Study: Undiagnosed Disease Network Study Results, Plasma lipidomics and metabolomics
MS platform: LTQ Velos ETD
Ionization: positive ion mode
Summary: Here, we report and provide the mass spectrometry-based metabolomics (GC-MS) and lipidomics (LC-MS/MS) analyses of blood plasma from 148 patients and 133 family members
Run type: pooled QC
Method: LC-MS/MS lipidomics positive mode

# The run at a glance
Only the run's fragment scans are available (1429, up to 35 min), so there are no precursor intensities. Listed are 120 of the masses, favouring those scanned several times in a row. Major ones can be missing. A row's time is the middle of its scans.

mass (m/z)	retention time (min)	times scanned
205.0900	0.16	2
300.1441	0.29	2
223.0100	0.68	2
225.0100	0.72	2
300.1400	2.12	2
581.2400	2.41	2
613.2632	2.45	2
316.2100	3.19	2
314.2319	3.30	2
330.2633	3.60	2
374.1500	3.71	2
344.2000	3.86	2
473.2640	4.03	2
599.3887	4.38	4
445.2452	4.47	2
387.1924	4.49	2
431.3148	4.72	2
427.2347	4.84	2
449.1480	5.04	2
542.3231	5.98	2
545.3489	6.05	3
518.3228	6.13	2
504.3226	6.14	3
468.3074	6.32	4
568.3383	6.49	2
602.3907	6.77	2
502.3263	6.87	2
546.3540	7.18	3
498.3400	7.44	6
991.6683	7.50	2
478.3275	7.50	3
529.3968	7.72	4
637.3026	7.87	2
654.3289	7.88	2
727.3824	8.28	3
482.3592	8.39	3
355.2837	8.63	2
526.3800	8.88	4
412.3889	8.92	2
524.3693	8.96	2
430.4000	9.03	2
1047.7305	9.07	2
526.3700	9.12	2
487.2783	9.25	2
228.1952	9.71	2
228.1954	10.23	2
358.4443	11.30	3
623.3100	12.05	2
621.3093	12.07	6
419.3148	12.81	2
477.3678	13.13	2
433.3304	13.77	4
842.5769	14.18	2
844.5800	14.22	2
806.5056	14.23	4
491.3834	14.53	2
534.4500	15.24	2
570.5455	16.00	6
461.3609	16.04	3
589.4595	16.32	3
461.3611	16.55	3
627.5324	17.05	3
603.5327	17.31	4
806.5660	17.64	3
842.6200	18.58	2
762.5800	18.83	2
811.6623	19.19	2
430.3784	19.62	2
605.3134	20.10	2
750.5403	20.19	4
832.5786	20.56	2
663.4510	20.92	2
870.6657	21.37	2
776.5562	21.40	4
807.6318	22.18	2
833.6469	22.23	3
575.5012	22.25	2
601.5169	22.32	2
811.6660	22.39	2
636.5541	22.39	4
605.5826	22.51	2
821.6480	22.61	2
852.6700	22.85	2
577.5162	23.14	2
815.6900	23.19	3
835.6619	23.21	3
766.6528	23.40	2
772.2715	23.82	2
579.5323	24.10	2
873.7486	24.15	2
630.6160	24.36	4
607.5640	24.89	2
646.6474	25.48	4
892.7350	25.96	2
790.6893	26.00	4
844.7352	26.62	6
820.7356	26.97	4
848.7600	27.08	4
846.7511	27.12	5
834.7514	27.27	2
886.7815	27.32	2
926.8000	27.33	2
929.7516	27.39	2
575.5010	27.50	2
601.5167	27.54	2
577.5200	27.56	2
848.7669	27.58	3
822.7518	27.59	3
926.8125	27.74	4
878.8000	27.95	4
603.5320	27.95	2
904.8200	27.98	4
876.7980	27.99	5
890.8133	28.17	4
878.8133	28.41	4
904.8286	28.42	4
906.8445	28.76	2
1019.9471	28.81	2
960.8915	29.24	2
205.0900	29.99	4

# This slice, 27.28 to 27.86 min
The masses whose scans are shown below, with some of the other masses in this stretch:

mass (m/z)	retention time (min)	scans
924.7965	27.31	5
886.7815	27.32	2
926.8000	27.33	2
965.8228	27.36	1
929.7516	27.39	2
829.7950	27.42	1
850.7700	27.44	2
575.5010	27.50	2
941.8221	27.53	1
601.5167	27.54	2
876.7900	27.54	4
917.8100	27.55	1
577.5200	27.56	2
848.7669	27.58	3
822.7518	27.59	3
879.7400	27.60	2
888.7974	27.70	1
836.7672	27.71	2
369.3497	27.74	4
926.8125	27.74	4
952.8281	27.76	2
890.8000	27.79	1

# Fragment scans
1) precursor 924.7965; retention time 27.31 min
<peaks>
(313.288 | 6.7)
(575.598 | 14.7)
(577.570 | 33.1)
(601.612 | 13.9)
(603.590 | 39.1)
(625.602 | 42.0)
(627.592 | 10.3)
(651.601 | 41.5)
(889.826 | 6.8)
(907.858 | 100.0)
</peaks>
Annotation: Ion formula probably C59H106NO6+.

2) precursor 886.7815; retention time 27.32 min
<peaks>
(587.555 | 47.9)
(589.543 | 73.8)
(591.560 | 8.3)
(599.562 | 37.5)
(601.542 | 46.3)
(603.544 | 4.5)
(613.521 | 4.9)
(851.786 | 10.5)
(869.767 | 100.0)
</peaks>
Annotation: Ion formula probably C56H104NO6+.

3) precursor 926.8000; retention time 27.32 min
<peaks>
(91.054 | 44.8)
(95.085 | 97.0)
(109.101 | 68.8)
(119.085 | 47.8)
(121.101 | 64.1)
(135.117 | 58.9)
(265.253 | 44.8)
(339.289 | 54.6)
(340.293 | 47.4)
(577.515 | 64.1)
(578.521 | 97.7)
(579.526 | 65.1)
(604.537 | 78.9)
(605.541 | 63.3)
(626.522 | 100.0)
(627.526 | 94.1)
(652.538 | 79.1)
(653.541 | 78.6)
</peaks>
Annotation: Ion formula C59H106NO6+; adduct and structure open. Likely class: Glycerolipids. The selected precursor is its M+2 isotope peak.

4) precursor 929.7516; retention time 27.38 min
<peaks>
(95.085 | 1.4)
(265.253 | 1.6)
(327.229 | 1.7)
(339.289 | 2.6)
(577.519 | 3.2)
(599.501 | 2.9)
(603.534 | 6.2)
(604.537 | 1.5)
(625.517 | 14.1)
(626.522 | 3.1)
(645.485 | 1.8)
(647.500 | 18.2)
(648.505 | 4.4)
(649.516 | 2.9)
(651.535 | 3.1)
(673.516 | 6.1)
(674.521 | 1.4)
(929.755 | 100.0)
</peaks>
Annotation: Ion formula probably C59H102NaO6+.
Peak assignments: m/z 95.085 C7H11+; m/z 265.253 C18H33O+; m/z 327.229 C20H32NaO2+; m/z 339.289 C21H39O3+; m/z 645.485 C41H66NaO4+; m/z 673.516 C43H70NaO4+; m/z 929.755 precursor

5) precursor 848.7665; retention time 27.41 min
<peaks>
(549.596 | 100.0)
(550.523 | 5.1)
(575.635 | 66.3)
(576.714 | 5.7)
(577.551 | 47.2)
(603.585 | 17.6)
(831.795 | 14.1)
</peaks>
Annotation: Ion formula probably C53H102NO6+.
Peak assignments: m/z 549.596 C38H77O+

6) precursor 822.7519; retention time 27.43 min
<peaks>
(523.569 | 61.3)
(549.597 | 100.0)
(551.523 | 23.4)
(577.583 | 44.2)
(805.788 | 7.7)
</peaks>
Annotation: Ion formula probably C51H100NO6+. Likely class: Glycerolipids. This scan alone may not settle the call.
Peak assignments: m/z 549.597 C38H77O+

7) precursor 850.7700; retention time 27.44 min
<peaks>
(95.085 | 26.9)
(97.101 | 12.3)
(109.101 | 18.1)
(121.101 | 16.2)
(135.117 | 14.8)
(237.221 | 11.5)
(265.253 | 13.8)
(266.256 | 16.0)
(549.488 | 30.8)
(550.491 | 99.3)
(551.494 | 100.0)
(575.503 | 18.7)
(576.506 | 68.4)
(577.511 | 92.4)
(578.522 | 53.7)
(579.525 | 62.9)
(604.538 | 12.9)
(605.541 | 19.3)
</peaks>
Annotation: Ion formula probably C53H102NO6+. The selected precursor is its M+2 isotope peak.

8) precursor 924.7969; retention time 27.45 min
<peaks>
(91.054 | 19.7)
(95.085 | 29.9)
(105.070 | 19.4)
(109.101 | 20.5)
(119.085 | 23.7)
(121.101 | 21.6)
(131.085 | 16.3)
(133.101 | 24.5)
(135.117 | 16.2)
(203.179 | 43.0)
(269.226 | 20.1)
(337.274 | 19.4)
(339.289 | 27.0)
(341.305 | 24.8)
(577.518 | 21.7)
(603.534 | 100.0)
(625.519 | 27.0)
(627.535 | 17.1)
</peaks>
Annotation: [M+NH4]+ of TG 56:6, C59H102O6 (rule-based lipid annotation).
Peak assignments: m/z 91.054 C7H7+; m/z 95.085 C7H11+; m/z 105.070 C8H9+; m/z 109.101 C8H13+; m/z 119.085 C9H11+; m/z 121.101 C9H13+; m/z 131.085 C10H11+; m/z 133.101 C10H13+; m/z 135.117 C10H15+; m/z 203.179 C15H23+; m/z 269.226 C20H29+; m/z 337.274 C21H37O3+; m/z 339.289 C21H39O3+; m/z 341.305 C21H41O3+; m/z 577.518 C37H69O4+; m/z 603.534 C39H71O4+; m/z 625.519 C41H69O4+; m/z 627.535 C41H71O4+

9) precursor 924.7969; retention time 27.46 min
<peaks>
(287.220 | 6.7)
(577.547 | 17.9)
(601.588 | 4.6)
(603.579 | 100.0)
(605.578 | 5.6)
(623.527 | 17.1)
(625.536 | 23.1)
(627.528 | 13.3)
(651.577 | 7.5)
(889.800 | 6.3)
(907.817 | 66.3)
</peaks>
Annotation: Ion formula C59H106NO6+; adduct and structure open.

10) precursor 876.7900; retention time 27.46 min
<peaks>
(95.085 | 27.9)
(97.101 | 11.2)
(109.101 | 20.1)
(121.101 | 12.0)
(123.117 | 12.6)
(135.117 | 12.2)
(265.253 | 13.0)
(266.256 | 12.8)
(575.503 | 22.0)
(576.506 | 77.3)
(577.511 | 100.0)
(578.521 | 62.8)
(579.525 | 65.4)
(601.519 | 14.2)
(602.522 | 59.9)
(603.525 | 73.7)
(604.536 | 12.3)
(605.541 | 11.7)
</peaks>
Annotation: Ion formula probably C55H104NO6+. The selected precursor is its M+2 isotope peak.

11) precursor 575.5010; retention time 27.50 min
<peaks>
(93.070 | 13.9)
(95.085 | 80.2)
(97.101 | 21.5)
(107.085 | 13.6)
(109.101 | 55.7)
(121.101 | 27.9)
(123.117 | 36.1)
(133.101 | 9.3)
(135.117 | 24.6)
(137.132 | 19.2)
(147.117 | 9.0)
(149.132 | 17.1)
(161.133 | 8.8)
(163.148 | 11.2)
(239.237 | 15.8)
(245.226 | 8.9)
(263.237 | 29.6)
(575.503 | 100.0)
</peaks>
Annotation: Ion formula C37H67O4+; adduct and structure open. Likely class: Glycerolipids.
Peak assignments: m/z 93.070 C7H9+; m/z 95.085 C7H11+; m/z 97.101 C7H13+; m/z 107.085 C8H11+; m/z 109.101 C8H13+; m/z 121.101 C9H13+; m/z 123.117 C9H15+; m/z 133.101 C10H13+; m/z 135.117 C10H15+; m/z 137.132 C10H17+; m/z 147.117 C11H15+; m/z 149.132 C11H17+; m/z 161.133 C12H17+; m/z 163.148 C12H19+; m/z 239.237 C16H31O+; m/z 245.226 C18H29+; m/z 263.237 C18H31O+; m/z 575.503 precursor

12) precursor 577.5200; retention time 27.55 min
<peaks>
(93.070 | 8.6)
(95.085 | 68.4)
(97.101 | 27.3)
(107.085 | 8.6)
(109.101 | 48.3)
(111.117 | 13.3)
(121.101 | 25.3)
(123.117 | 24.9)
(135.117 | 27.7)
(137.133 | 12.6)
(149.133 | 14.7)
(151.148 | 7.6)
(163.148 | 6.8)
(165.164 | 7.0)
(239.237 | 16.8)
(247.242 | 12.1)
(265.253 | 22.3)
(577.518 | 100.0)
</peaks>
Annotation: Ion formula C37H69O4+; adduct and structure open. Likely class: Glycerolipids.
Peak assignments: m/z 93.070 C7H9+; m/z 95.085 C7H11+; m/z 97.101 C7H13+; m/z 107.085 C8H11+; m/z 109.101 C8H13+; m/z 111.117 C8H15+; m/z 121.101 C9H13+; m/z 123.117 C9H15+; m/z 135.117 C10H15+; m/z 137.133 C10H17+; m/z 149.133 C11H17+; m/z 151.148 C11H19+; m/z 163.148 C12H19+; m/z 165.164 C12H21+; m/z 239.237 C16H31O+; m/z 247.242 C18H31+; m/z 265.253 C18H33O+; m/z 577.518 precursor

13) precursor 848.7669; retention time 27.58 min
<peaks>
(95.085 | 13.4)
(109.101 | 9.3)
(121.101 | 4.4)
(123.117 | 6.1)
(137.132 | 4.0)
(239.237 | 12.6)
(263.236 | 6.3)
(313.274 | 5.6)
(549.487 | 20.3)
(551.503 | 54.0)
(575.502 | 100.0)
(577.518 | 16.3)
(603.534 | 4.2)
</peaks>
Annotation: Lipid: TG 50:2 (C53H98O6, [M+NH4]+).
Peak assignments: m/z 95.085 C7H11+; m/z 109.101 C8H13+; m/z 121.101 C9H13+; m/z 123.117 C9H15+; m/z 137.132 C10H17+; m/z 239.237 C16H31O+; m/z 263.236 C18H31O+; m/z 313.274 C19H37O3+; m/z 549.487 C35H65O4+; m/z 551.503 C35H67O4+; m/z 575.502 C37H67O4+; m/z 577.518 C37H69O4+; m/z 603.534 C39H71O4+

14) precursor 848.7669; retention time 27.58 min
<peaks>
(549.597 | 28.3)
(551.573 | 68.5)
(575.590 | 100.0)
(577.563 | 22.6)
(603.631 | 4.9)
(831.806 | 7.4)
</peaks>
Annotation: Ion formula C53H102NO6+; adduct and structure open. This scan alone may not settle the call.

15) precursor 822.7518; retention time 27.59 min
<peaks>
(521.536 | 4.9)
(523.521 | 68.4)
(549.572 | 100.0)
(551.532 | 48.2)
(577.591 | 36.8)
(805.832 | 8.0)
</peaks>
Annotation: Ion formula probably C51H100NO6+. This scan alone may not settle the call.

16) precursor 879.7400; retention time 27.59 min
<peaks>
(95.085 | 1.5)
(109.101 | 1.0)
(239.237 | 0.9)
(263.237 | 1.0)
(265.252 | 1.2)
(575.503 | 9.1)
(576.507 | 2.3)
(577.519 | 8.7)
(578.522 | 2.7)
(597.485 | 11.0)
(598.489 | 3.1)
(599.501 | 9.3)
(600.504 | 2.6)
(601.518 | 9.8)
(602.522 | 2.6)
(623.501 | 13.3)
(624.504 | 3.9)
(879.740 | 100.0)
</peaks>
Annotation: C55H100NaO6+; most likely C55H100O6 as [M+Na]+. No structure assigned. Likely class: Glycerolipids.
Peak assignments: m/z 95.085 C7H11+; m/z 109.101 C8H13+; m/z 239.237 C16H31O+; m/z 263.237 C18H31O+; m/z 265.252 C18H33O+; m/z 623.501 C39H68NaO4+; m/z 879.740 precursor

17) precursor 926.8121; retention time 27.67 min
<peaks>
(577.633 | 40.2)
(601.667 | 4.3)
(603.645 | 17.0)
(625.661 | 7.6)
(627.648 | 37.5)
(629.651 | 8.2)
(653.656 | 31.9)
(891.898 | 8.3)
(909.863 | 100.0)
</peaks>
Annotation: Ion formula probably C59H108NO6+.

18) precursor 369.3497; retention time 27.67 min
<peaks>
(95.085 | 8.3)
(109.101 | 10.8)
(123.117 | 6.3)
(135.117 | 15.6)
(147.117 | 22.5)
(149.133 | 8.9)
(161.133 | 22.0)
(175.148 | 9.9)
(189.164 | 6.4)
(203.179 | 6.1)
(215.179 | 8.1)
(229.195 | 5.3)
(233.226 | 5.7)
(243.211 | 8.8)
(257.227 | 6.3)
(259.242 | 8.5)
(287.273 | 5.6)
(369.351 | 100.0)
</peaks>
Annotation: Ion formula C27H45+; adduct and structure open. Likely class: Steroids and steroid derivatives.
Peak assignments: m/z 95.085 C7H11+; m/z 109.101 C8H13+; m/z 123.117 C9H15+; m/z 135.117 C10H15+; m/z 147.117 C11H15+; m/z 149.133 C11H17+; m/z 161.133 C12H17+; m/z 175.148 C13H19+; m/z 189.164 C14H21+; m/z 203.179 C15H23+; m/z 215.179 C16H23+; m/z 229.195 C17H25+; m/z 233.226 C17H29+; m/z 243.211 C18H27+; m/z 257.227 C19H29+; m/z 259.242 C19H31+; m/z 287.273 C21H35+; m/z 369.351 precursor

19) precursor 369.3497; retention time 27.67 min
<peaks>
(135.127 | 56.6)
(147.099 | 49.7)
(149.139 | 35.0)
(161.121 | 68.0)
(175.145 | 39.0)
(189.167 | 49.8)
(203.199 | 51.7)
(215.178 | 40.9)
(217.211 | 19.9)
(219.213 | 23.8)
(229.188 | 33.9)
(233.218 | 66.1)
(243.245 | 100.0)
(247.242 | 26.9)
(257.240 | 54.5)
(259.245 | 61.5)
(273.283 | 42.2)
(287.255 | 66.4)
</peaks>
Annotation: Ion formula C27H45+; adduct and structure open. This scan alone may not settle the call. Some main peaks are unassigned, so the spectrum may be mixed.

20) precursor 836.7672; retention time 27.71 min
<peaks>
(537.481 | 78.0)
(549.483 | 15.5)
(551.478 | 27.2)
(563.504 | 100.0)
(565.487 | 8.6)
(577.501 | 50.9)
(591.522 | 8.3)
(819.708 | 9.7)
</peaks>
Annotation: C52H102NO6+; most likely C52H98O6 as [M+NH4]+. No structure assigned.

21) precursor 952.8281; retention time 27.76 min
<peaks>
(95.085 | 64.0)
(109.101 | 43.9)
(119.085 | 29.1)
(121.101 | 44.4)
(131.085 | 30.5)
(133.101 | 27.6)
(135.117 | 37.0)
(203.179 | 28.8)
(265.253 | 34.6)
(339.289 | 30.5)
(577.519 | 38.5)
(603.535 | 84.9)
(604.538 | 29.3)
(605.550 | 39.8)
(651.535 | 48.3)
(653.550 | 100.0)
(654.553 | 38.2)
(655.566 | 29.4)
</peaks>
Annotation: Lipid: TG 58:6 (C61H106O6, [M+NH4]+).
Peak assignments: m/z 95.085 C7H11+; m/z 109.101 C8H13+; m/z 119.085 C9H11+; m/z 121.101 C9H13+; m/z 131.085 C10H11+; m/z 133.101 C10H13+; m/z 135.117 C10H15+; m/z 203.179 C15H23+; m/z 265.253 C18H33O+; m/z 339.289 C21H39O3+; m/z 577.519 C37H69O4+; m/z 603.535 C39H71O4+; m/z 605.550 C39H73O4+; m/z 651.535 C43H71O4+; m/z 653.550 C43H73O4+; m/z 655.566 C43H75O4+

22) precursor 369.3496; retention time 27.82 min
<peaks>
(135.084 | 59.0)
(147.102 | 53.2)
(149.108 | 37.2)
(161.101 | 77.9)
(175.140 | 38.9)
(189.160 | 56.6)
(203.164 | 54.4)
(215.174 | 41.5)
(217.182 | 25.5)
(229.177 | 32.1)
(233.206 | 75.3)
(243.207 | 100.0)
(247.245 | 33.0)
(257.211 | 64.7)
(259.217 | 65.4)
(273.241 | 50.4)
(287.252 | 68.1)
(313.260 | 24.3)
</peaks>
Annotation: Ion formula probably C27H45+. This scan alone may not settle the call. Some main peaks are unassigned, so the spectrum may be mixed.

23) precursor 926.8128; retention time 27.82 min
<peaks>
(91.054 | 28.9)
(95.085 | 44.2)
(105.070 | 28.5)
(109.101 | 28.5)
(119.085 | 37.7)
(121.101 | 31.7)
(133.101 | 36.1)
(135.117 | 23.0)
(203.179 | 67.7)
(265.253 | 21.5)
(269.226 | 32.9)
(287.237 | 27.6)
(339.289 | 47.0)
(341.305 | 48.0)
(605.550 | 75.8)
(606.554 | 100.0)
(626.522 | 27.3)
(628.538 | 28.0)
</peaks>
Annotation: Lipid: TG 56:5 (C59H104O6, [M+NH4]+). Sum composition; the individual chains are not resolved.
Peak assignments: m/z 91.054 C7H7+; m/z 95.085 C7H11+; m/z 105.070 C8H9+; m/z 109.101 C8H13+; m/z 119.085 C9H11+; m/z 121.101 C9H13+; m/z 133.101 C10H13+; m/z 135.117 C10H15+; m/z 203.179 C15H23+; m/z 265.253 C18H33O+; m/z 269.226 C20H29+; m/z 287.237 C20H31O+; m/z 339.289 C21H39O3+; m/z 341.305 C21H41O3+; m/z 605.550 C39H73O4+

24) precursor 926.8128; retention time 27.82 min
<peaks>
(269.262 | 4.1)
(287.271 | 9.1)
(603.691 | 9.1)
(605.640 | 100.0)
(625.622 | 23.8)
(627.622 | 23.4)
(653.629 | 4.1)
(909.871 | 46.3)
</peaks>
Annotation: Ion formula C59H108NO6+; adduct and structure open.

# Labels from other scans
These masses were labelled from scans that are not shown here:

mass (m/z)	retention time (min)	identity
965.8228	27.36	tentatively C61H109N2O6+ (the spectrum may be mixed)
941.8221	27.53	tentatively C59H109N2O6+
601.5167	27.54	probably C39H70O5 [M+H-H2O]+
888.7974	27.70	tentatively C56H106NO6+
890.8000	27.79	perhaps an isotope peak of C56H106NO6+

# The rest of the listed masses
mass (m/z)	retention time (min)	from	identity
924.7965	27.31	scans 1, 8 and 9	TG 56:6, C59H102O6 [M+NH4]+
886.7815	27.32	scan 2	tentatively C56H104NO6+
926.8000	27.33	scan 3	perhaps an isotope peak of C59H106NO6+
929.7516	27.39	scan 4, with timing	probably [M+Na]+ of the molecule that gives 924.7965 (TG 56:6)
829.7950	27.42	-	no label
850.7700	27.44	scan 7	perhaps an isotope peak of C53H102NO6+
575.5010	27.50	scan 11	C37H67O4+
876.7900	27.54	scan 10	perhaps an isotope peak of C55H104NO6+
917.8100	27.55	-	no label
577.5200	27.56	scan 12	C37H69O4+
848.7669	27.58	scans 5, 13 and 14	TG 50:2, C53H98O6 [M+NH4]+
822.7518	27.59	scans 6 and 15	tentatively C51H100NO6+
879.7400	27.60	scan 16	probably C55H100O6 [M+Na]+
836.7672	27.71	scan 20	probably C52H98O6 [M+NH4]+
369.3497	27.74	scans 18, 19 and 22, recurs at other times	C27H45+ (perhaps background, or a peak's tail)
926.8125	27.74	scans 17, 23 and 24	TG 56:5, C59H104O6 [M+NH4]+
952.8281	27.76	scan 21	TG 58:6, C61H106O6 [M+NH4]+

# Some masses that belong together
- At 27.31 min, 2 masses probably come from one molecule, TG 56:6 (C59H102O6): 924.7965 [M+NH4]+ and 929.7516 [M+Na]+.